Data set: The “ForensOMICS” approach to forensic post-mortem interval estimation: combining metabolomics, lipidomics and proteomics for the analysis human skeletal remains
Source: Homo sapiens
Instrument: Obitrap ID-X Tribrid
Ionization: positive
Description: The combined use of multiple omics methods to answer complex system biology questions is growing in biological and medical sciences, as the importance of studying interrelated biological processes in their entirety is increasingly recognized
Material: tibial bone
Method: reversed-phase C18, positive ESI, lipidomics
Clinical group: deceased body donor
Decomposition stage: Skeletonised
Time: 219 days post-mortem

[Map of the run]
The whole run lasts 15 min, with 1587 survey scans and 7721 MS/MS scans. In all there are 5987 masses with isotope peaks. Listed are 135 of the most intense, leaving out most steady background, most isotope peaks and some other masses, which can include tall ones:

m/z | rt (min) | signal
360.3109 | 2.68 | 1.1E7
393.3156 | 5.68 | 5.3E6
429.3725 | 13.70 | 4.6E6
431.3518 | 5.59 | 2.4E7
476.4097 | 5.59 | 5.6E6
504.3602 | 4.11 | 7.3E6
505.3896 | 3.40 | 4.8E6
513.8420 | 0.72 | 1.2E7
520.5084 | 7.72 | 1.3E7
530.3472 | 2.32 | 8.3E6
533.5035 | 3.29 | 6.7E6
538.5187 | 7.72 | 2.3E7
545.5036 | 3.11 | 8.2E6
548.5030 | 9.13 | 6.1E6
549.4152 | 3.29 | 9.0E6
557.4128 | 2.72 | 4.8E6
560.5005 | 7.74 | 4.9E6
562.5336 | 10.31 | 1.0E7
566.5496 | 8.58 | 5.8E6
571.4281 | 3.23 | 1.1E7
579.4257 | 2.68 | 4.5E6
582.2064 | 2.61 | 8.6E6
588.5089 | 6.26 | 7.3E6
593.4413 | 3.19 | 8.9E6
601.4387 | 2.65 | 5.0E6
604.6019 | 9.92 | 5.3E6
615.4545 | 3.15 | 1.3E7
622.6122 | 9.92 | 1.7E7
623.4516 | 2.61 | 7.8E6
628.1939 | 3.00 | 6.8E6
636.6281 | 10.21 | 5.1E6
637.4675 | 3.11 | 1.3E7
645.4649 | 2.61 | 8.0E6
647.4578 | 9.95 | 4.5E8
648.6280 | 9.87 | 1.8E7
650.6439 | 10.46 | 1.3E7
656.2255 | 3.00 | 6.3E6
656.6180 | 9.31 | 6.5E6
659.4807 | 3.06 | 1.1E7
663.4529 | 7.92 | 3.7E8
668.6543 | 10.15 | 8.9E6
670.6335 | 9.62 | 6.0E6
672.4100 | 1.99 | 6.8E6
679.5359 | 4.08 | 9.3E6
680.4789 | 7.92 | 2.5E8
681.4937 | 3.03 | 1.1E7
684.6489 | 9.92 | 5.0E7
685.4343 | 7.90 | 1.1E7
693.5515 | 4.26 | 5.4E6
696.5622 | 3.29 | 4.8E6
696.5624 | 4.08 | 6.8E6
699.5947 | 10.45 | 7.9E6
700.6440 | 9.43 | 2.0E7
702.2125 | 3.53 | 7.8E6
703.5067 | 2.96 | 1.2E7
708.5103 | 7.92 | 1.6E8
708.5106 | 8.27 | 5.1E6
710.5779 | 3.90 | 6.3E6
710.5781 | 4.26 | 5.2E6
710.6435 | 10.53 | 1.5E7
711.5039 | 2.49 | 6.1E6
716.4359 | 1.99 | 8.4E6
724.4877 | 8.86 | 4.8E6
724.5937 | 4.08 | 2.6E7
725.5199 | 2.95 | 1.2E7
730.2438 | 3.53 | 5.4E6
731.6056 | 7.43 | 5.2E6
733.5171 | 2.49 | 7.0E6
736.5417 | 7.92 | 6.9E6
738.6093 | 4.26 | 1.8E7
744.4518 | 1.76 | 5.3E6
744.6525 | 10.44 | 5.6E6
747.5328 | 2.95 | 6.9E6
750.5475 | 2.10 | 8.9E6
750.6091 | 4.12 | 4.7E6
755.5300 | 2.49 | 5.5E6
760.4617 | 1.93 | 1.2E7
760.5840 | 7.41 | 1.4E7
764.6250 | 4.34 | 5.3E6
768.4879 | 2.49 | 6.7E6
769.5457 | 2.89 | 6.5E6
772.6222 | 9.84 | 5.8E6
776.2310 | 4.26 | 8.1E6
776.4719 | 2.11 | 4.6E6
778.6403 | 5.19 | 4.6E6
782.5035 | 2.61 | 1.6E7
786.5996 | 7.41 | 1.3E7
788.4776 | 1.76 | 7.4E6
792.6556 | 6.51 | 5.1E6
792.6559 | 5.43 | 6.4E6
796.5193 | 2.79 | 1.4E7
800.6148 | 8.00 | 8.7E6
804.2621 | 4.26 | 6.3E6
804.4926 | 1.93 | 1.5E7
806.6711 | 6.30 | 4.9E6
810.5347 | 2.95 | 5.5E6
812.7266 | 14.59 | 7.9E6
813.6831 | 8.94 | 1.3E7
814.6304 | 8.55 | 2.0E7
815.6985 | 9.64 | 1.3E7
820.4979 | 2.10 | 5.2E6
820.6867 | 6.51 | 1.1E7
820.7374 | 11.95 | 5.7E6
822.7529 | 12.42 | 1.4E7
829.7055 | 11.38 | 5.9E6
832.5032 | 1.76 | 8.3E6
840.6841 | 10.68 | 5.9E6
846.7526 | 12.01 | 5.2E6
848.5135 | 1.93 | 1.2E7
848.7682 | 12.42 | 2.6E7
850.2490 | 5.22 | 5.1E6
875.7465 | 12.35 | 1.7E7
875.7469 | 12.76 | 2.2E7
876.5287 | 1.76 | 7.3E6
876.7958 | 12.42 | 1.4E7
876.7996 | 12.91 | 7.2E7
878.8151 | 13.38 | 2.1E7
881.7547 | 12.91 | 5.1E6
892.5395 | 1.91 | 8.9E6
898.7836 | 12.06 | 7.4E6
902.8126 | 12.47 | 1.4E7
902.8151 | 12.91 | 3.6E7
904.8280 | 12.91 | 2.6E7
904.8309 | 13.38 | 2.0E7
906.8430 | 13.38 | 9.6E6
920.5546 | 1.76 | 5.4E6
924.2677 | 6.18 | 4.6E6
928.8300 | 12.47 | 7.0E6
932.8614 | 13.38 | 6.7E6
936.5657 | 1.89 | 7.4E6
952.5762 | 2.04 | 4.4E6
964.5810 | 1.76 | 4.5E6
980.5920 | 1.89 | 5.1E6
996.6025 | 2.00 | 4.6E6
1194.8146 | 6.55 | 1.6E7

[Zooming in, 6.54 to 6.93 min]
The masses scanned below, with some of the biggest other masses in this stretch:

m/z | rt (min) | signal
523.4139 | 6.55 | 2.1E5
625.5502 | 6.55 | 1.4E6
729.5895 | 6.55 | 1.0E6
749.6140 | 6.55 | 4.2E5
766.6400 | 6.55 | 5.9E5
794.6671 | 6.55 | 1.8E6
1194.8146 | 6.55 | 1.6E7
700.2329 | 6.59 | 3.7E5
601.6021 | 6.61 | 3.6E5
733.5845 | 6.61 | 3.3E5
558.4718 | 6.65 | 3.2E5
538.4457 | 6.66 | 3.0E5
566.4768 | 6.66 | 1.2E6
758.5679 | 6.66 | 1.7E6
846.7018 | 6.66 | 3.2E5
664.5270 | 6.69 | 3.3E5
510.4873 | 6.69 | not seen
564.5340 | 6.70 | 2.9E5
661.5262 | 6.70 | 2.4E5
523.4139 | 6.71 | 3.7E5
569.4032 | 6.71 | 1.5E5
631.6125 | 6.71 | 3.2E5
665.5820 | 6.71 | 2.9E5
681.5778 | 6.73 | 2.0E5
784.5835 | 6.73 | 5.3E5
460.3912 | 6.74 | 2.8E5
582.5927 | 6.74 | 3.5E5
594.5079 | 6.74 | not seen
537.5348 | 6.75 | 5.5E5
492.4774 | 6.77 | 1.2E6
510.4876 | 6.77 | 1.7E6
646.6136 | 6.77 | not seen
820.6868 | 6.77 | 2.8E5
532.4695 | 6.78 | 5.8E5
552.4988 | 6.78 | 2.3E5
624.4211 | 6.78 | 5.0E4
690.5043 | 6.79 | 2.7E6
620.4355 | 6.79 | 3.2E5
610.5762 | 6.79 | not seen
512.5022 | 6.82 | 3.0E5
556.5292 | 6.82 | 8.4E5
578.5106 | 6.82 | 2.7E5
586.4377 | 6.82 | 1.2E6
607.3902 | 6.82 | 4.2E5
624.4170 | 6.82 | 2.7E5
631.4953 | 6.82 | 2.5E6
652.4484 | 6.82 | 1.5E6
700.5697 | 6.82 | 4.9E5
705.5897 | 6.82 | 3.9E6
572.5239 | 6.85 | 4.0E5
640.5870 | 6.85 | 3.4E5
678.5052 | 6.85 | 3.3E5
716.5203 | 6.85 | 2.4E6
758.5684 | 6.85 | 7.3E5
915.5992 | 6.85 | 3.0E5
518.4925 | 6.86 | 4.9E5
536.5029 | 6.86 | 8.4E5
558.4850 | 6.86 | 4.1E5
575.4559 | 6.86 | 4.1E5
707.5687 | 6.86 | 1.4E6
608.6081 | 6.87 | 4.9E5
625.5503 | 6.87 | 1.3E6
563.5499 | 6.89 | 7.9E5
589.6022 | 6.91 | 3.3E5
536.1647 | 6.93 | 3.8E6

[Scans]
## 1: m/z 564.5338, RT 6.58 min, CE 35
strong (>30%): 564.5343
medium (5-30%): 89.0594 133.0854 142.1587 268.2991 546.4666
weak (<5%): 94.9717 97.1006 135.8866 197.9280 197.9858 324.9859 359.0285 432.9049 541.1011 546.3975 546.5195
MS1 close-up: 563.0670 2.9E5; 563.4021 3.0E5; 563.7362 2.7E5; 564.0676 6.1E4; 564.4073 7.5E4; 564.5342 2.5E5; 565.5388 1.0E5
Ion formula C36H70NO3+; adduct and structure open. A better scan would help confirm this.
Annotated peaks:
  97.1006 = C7H13+
  142.1587 = C9H20N+
  268.2991 = C18H38N+
  564.5343 = C36H70NO3+ precursor

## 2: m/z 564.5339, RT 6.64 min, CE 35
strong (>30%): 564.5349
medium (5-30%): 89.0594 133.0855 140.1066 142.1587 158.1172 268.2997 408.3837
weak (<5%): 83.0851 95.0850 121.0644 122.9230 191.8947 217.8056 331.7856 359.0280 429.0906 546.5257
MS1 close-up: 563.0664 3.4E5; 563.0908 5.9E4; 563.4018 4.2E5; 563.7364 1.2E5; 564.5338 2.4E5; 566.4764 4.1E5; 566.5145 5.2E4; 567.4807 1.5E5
Ion formula C36H70NO3+; adduct and structure open. A better scan would help confirm this.
Annotated peaks:
  83.0851 = C6H11+
  95.0850 = C7H11+
  121.0644 = C8H9O+
  140.1066 = C8H14NO+
  142.1587 = C9H20N+
  158.1172 = C8H16NO2+
  268.2997 = C18H38N+
  408.3837 = C26H50NO2+
  564.5349 = C36H70NO3+ precursor

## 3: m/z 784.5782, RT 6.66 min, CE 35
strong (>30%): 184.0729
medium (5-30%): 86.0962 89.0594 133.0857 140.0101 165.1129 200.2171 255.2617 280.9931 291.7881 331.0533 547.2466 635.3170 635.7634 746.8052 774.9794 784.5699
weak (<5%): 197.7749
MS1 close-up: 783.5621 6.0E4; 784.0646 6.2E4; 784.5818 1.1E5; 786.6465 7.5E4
Fragments with one fitting formula: 165.1129 C8H13N4+, 89.0594 C4H9O2+, 86.0962 C5H12N+.

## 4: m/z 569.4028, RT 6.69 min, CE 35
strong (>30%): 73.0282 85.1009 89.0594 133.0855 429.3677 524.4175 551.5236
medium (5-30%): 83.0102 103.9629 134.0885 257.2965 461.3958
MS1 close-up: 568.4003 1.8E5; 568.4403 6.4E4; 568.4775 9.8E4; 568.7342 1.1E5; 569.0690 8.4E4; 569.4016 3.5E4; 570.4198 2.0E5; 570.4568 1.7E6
Fragments with one fitting formula: 89.0594 C4H9O2+, 85.1009 C6H13+, 73.0282 C3H5O2+. The spectrum may be mixed.

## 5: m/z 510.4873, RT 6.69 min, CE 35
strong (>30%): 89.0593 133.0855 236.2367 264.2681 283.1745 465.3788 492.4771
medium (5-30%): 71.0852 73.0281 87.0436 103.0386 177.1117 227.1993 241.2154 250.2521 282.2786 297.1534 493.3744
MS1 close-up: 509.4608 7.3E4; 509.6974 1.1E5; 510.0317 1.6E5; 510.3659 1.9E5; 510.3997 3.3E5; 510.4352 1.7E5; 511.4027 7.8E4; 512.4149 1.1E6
ceramide; Cer 32:1;O2; C32H63NO3; [M+H]+. Only the total of carbons and double bonds is known.
Annotated peaks:
  71.0852 = C5H11+
  73.0281 = C3H5O2+
  87.0436 = C4H7O2+
  103.0386 = C4H7O3+
  227.1993 = C14H27O2+
  236.2367 = C16H30N+
  241.2154 = C15H29O2+
  250.2521 = C17H32N+
  264.2681 = C18H34N+
  282.2786 = C18H36NO+
  492.4771 = C32H62NO2+ (loss of H2O)

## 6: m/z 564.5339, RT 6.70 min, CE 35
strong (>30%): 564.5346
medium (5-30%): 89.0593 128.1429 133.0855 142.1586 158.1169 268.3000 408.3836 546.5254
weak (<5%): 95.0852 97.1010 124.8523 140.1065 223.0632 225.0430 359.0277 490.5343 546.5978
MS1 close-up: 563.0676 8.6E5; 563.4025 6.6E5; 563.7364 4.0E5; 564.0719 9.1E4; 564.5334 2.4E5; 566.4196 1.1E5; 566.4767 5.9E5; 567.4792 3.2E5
Ion formula probably C36H70NO3+.
Annotated peaks:
  95.0852 = C7H11+
  97.1010 = C7H13+
  128.1429 = C8H18N+
  140.1065 = C8H14NO+
  142.1586 = C9H20N+
  158.1169 = C8H16NO2+
  268.3000 = C18H38N+
  408.3836 = C26H50NO2+
  490.5343 = C34H68N+ (loss of C2H2O3)
  564.5346 = C36H70NO3+ precursor
Possible structures for C36H69NO3 [M+H]+ (probability):
  CCCCCCCCC=CCCCCCCCCNC(=O)CCCCCCCCCCCCCCCCC(=O)O (in silico) (10%)
  not listed (90%)

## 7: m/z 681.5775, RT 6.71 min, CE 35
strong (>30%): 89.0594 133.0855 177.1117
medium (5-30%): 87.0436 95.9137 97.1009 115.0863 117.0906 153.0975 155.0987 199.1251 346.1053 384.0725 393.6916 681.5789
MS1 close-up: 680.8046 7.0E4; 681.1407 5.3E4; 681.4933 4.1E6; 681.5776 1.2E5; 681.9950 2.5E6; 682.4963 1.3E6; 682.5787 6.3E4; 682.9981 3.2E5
Fragments with one fitting formula: 117.0906 C6H13O2+, 115.0863 C5H11N2O+, 97.1009 C7H13+, 89.0594 C4H9O2+, 87.0436 C4H7O2+. The spectrum may be mixed.

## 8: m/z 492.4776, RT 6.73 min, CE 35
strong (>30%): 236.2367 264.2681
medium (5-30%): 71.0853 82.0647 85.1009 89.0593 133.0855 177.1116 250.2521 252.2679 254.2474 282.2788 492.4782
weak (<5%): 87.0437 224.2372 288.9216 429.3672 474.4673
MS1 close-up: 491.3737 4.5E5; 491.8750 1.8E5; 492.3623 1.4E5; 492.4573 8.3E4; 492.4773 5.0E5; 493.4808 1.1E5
Ion formula C32H62NO2+; adduct and structure open. Class: Sphingolipids.
Annotated peaks:
  71.0853 = C5H11+
  82.0647 = C5H8N+
  85.1009 = C6H13+
  224.2372 = C15H30N+
  236.2367 = C16H30N+
  250.2521 = C17H32N+
  252.2679 = C17H34N+
  254.2474 = C16H32NO+
  264.2681 = C18H34N+
  282.2788 = C18H36NO+
  474.4673 = C32H60NO+ (loss of H2O)
  492.4782 = C32H62NO2+ precursor

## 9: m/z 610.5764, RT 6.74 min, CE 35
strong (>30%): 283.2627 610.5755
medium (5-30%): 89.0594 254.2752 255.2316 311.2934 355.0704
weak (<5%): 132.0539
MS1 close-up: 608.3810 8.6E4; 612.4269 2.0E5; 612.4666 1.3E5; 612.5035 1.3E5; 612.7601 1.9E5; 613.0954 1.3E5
Ion formula probably C38H76NO4+.
Annotated peaks:
  255.2316 = C16H31O2+
  283.2627 = C18H35O2+
  311.2934 = C20H39O2+
  610.5755 = C38H76NO4+ precursor
Possible structures for C38H76NO4 [M]+ (probability):
  bis(2-hexadecanoyloxyethyl)-dimethylazanium, CCCCCCCCCCCCCCCC(=O)OCC[N+](C)(C)CCOC(=O)CCCCCCCCCCCCCCC (36%)
  not listed (64%)

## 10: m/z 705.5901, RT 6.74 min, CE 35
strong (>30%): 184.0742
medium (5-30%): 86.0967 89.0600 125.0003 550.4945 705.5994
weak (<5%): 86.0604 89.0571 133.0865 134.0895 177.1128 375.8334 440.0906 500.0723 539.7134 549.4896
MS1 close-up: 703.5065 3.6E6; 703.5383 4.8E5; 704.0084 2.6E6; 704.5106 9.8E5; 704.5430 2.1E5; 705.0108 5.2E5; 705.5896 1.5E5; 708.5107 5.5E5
[M+H]+ of SM 34:0;O2, C39H81N2O6P. A better scan would help confirm this. The spectrum may be mixed.
Annotated peaks:
  86.0967 = C5H12N+
  125.0003 = C2H6O4P+
  550.4945 = C31H69NO4P+

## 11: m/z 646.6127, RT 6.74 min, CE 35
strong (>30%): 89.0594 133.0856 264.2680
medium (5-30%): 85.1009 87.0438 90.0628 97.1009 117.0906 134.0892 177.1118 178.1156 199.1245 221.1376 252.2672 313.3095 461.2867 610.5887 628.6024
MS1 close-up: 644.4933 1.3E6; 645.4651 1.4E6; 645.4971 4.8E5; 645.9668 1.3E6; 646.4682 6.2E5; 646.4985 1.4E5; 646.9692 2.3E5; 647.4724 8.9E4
Mass differences fit H2O to 628.6024. Fragments with one fitting formula: 117.0906 C6H13O2+, 97.1009 C7H13+, 89.0594 C4H9O2+, 87.0438 C4H7O2+, 85.1009 C6H13+.

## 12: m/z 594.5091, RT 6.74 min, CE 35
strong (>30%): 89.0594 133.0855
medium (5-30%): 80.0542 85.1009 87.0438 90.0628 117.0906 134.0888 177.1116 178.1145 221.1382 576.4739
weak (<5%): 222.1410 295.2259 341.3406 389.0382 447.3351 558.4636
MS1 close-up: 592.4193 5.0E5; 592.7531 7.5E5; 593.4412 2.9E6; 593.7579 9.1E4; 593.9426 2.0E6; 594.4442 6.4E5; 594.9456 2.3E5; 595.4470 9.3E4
Likely formula C36H64O5 ([M+NH4]+, ion C36H68NO5+). A better scan would help confirm this.
Annotated peaks:
  85.1009 = C6H13+
  87.0438 = C4H7O2+
  117.0906 = C6H13O2+
  295.2259 = C18H31O3+
  341.3406 = C22H45O2+

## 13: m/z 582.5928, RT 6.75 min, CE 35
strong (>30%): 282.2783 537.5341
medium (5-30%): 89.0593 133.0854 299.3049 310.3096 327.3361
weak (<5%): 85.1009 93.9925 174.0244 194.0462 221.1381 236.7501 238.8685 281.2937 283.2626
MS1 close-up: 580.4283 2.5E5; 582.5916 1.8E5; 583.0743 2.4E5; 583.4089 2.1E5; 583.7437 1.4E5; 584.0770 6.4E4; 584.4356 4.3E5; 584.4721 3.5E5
Ion formula probably C36H76N3O2+. The spectrum may be mixed.
Annotated peaks:
  281.2937 = C18H37N2+
  282.2783 = C18H36NO+
  299.3049 = C18H39N2O+
  310.3096 = C20H40NO+
  327.3361 = C20H43N2O+
  537.5341 = C34H69N2O2+ (loss of C2H7N)
Possible structures for C36H72N2O2 [M+NH4]+ (probability):
  N-[2-(hexadecanoylamino)ethyl]octadecanamide, CCCCCCCCCCCCCCCCCC(=O)NCCNC(=O)CCCCCCCCCCCCCCC (19%)
  not listed (81%)

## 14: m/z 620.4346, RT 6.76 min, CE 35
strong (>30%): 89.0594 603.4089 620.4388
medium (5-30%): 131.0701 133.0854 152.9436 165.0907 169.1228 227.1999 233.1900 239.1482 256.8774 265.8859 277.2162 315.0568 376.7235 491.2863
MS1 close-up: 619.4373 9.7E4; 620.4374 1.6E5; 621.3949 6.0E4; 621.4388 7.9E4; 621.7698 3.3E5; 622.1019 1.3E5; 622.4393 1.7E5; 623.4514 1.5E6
Mass differences fit NH3 to 603.4089. Fragments with one fitting formula: 165.0907 C10H13O2+, 131.0701 C6H11O3+, 89.0594 C4H9O2+.

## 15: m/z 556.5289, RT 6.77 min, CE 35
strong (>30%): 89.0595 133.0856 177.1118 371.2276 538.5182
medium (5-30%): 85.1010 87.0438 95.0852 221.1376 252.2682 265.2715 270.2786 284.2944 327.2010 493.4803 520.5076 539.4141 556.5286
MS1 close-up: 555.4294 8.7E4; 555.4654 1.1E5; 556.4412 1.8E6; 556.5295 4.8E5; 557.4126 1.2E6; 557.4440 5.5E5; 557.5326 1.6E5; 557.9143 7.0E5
Ion formula probably C34H70NO4+. The spectrum may be mixed.
Annotated peaks:
  85.1010 = C6H13+
  87.0438 = C4H7O2+
  95.0852 = C7H11+
  252.2682 = C17H34N+
  270.2786 = C17H36NO+
  284.2944 = C18H38NO+
  520.5076 = C34H66NO2+ (loss of 2 H2O)
  538.5182 = C34H68NO3+ (loss of H2O)
  556.5286 = C34H70NO4+ precursor

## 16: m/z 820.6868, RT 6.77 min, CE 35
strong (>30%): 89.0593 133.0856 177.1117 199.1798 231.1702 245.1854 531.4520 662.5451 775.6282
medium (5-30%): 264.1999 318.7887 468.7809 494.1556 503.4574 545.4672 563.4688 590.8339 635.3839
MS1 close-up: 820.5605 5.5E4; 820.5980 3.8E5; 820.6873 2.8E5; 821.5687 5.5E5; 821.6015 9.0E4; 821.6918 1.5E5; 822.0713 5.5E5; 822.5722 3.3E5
Mass differences fit C2H7N to 775.6282. Fragments with one fitting formula: 89.0593 C4H9O2+. The spectrum may be mixed.

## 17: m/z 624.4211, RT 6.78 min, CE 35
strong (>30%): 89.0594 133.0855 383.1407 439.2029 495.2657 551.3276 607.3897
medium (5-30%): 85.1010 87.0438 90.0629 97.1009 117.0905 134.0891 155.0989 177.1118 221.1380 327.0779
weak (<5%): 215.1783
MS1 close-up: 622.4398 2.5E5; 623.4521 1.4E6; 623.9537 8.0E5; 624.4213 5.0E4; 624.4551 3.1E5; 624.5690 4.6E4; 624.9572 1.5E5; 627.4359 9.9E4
Fragments with one fitting formula: 117.0905 C6H13O2+, 97.1009 C7H13+, 89.0594 C4H9O2+, 87.0438 C4H7O2+, 85.1010 C6H13+. The spectrum may be mixed.

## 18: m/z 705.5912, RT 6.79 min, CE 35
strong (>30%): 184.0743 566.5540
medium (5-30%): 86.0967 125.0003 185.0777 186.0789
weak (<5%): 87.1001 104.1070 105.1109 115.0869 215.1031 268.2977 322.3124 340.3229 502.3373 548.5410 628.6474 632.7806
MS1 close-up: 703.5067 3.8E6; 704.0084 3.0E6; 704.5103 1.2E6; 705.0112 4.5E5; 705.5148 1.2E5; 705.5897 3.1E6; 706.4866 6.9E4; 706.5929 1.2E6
[M+H]+ of SM 34:0;O2, C39H81N2O6P.
Annotated peaks:
  86.0967 = C5H12N+
  125.0003 = C2H6O4P+

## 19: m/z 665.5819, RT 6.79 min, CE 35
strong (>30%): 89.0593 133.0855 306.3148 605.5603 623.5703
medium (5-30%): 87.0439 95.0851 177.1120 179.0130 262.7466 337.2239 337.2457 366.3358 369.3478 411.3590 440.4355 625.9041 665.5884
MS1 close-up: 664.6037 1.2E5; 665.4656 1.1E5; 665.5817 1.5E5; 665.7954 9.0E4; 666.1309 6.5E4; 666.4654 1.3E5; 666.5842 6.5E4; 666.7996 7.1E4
Mass differences fit C2H2O to 623.5703, C2H4O2 to 605.5603. Fragments with one fitting formula: 95.0851 C7H11+, 89.0593 C4H9O2+, 87.0439 C4H7O2+. The spectrum may be mixed.

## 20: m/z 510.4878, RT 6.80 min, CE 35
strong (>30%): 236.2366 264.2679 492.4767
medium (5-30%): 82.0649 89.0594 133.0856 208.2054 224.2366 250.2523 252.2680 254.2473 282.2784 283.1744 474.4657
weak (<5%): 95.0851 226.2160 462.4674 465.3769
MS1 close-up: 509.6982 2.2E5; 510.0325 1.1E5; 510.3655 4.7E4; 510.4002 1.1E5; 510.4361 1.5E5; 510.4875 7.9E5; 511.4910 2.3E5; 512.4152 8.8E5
ceramide; Cer 32:1;O2; C32H63NO3; [M+H]+.
Annotated peaks:
  82.0649 = C5H8N+
  208.2054 = C14H26N+
  224.2366 = C15H30N+
  236.2366 = C16H30N+
  250.2523 = C17H32N+
  252.2680 = C17H34N+
  254.2473 = C16H32NO+
  264.2679 = C18H34N+
  282.2784 = C18H36NO+
  474.4657 = C32H60NO+ (loss of 2 H2O)
  492.4767 = C32H62NO2+ (loss of H2O)

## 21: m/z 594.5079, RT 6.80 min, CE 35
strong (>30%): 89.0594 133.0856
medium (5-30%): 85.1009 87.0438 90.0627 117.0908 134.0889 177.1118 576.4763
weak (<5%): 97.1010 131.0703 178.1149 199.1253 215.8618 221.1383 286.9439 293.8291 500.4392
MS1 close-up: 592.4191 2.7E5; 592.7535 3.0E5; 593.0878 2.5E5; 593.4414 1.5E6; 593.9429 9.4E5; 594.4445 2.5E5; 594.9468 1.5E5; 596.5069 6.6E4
Likely formula C36H64O5 ([M+NH4]+, ion C36H68NO5+). A better scan would help confirm this.
Annotated peaks:
  85.1009 = C6H13+
  87.0438 = C4H7O2+
  97.1010 = C7H13+
  117.0908 = C6H13O2+
  131.0703 = C6H11O3+

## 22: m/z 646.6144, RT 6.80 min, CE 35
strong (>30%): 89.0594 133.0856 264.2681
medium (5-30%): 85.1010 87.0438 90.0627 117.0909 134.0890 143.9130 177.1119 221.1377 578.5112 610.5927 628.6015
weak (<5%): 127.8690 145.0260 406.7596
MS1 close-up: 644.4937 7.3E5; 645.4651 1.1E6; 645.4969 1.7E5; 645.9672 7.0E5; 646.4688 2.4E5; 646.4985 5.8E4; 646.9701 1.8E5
Mass differences fit H2O to 628.6015. Fragments with one fitting formula: 117.0909 C6H13O2+, 89.0594 C4H9O2+, 87.0438 C4H7O2+, 85.1010 C6H13+.

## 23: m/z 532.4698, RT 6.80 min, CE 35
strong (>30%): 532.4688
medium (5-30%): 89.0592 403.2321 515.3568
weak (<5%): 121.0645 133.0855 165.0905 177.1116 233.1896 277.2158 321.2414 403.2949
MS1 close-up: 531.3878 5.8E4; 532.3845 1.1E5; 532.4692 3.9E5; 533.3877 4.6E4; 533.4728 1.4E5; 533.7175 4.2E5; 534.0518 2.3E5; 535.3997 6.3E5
Appears at about the same time as scan 20, and together they fit one molecule, C32H63NO3, as [M+H]+ there and [M+Na]+ here. The ion is then C32H63NNaO3+.
Annotated peaks:
  121.0645 = C8H9O+
  165.0905 = C10H13O2+
  233.1896 = C16H25O+
  277.2158 = C18H29O2+
  532.4688 = C32H63NNaO3+ precursor

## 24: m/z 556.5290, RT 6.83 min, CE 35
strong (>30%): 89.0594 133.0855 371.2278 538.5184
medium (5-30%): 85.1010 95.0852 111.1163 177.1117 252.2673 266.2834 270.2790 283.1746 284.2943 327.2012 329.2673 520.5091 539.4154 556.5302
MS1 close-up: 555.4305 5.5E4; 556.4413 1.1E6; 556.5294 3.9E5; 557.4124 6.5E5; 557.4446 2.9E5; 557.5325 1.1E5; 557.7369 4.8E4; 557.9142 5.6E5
Likely formula C34H69NO4 ([M+H]+, ion C34H70NO4+).
Annotated peaks:
  85.1010 = C6H13+
  95.0852 = C7H11+
  111.1163 = C8H15+
  252.2673 = C17H34N+
  266.2834 = C18H36N+
  270.2790 = C17H36NO+
  284.2943 = C18H38NO+
  329.2673 = C19H37O4+
  520.5091 = C34H66NO2+ (loss of 2 H2O)
  538.5184 = C34H68NO3+ (loss of H2O)
  556.5302 = C34H70NO4+ precursor

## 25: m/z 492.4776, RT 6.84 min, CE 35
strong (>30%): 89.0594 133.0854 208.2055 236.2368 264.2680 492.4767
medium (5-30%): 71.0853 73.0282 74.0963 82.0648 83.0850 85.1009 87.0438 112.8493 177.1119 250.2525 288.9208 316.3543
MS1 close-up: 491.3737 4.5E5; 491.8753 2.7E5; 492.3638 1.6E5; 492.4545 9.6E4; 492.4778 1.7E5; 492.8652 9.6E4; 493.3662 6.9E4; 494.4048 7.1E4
Elutes with scan 20, and the two masses fit one molecule, C32H63NO3, as [M+H]+ there and [M+H-H2O]+ here. Likely the lipid Cer 32:1;O2 (C32H63NO3, [M+H-H2O]+). This ion alone may not settle the call. The spectrum may be mixed.
Annotated peaks:
  71.0853 = C5H11+
  73.0282 = C3H5O2+
  74.0963 = C4H12N+
  82.0648 = C5H8N+
  83.0850 = C6H11+
  85.1009 = C6H13+
  87.0438 = C4H7O2+
  208.2055 = C14H26N+
  236.2368 = C16H30N+
  250.2525 = C17H32N+
  264.2680 = C18H34N+
  492.4767 = C32H62NO2+ precursor

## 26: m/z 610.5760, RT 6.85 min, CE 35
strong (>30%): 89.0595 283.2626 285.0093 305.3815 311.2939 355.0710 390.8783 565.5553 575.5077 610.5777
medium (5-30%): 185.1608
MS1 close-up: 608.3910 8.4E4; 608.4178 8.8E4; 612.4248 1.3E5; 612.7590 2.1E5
Ion formula probably C38H76NO4+.
Annotated peaks:
  283.2626 = C18H35O2+
  311.2939 = C20H39O2+
  565.5553 = C37H73O3+ (loss of CH3NO)
  610.5777 = C38H76NO4+ precursor

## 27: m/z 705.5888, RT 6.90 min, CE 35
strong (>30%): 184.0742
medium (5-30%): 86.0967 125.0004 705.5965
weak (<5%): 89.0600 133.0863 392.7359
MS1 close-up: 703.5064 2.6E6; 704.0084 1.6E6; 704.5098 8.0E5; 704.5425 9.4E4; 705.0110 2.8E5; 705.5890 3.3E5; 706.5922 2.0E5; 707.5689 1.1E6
sphingomyelin; SM 34:0;O2; C39H81N2O6P; [M+H]+.
Annotated peaks:
  86.0967 = C5H12N+
  125.0004 = C2H6O4P+
  705.5965 = C39H82N2O6P+ precursor

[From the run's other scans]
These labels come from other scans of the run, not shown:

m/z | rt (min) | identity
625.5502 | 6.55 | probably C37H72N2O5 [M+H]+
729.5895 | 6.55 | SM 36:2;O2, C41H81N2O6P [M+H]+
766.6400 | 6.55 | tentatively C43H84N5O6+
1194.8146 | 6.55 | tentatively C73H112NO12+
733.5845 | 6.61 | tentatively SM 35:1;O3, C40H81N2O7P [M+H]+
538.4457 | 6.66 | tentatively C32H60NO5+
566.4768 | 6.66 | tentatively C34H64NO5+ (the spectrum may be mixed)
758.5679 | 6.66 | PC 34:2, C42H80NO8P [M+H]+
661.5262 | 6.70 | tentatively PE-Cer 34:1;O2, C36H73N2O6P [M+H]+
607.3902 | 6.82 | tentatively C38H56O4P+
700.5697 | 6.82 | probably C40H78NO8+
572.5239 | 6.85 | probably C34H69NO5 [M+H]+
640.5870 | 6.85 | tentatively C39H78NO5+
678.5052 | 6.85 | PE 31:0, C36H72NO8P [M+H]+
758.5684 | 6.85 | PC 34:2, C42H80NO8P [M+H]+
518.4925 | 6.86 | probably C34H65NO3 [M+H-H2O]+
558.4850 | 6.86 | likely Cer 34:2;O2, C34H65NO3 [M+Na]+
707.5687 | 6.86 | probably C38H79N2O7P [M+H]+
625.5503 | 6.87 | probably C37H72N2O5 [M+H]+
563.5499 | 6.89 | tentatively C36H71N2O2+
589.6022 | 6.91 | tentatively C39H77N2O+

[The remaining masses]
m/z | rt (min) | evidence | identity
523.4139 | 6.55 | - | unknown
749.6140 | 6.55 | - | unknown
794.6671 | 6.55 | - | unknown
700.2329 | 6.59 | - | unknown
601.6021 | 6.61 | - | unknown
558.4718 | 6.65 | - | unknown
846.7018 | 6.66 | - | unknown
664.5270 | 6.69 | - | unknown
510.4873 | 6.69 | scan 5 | Cer 32:1;O2, C32H63NO3 [M+H]+ (not in the survey scan, so doubtful)
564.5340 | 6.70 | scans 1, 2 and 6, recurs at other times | probably C36H70NO3+ (perhaps background, or a peak's tail)
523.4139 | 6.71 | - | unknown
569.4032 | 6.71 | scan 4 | unknown
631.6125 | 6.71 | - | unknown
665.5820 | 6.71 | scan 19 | unknown
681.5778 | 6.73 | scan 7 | unknown
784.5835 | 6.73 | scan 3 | unknown
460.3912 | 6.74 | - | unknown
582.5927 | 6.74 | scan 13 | tentatively C36H76N3O2+ (the spectrum may be mixed)
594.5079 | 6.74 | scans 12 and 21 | probably C36H64O5 [M+NH4]+ (not in the survey scan, so doubtful)
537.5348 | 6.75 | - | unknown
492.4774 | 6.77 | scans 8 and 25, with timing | probably [M+H-H2O]+ of the molecule that gives 510.4876 (Cer 32:1;O2)
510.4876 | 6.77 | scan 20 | Cer 32:1;O2, C32H63NO3 [M+H]+
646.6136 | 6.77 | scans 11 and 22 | unknown
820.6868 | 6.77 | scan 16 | unknown
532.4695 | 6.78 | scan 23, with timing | probably [M+Na]+ of the molecule that gives 510.4876 (Cer 32:1;O2)
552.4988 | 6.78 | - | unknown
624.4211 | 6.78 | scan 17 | unknown
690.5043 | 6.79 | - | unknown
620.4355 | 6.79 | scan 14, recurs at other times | unknown (perhaps background, or a peak's tail)
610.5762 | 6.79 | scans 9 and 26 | tentatively C38H76NO4+ (not in the survey scan, so doubtful)
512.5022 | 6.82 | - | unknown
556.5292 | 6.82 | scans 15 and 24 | probably C34H69NO4 [M+H]+
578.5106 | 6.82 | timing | probably [M+Na]+ of the molecule that gives 556.5292 (C34H69NO4)
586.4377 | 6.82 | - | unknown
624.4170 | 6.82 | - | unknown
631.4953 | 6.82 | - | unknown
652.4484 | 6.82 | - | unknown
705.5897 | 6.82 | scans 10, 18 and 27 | likely SM 34:0;O2, C39H81N2O6P [M+H]+ (the spectrum may be mixed)
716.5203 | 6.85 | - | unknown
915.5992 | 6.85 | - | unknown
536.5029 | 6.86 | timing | probably [M+H]+ of the molecule that gives 558.4850 (likely Cer 34:2;O2)
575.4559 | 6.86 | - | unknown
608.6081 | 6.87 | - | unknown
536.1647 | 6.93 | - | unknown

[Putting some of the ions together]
- At 6.77 min, 3 masses probably come from one molecule, Cer 32:1;O2 (C32H63NO3): 510.4876 [M+H]+, 532.4695 [M+Na]+ and 492.4774 [M+H-H2O]+.
- At 6.82 min, 2 masses probably come from one molecule, C34H69NO4: 556.5292 [M+H]+ and 578.5106 [M+Na]+.
- At 6.86 min, 2 masses probably come from one molecule, likely Cer 34:2;O2 (C34H65NO3): 558.4850 [M+Na]+ and 536.5029 [M+H]+.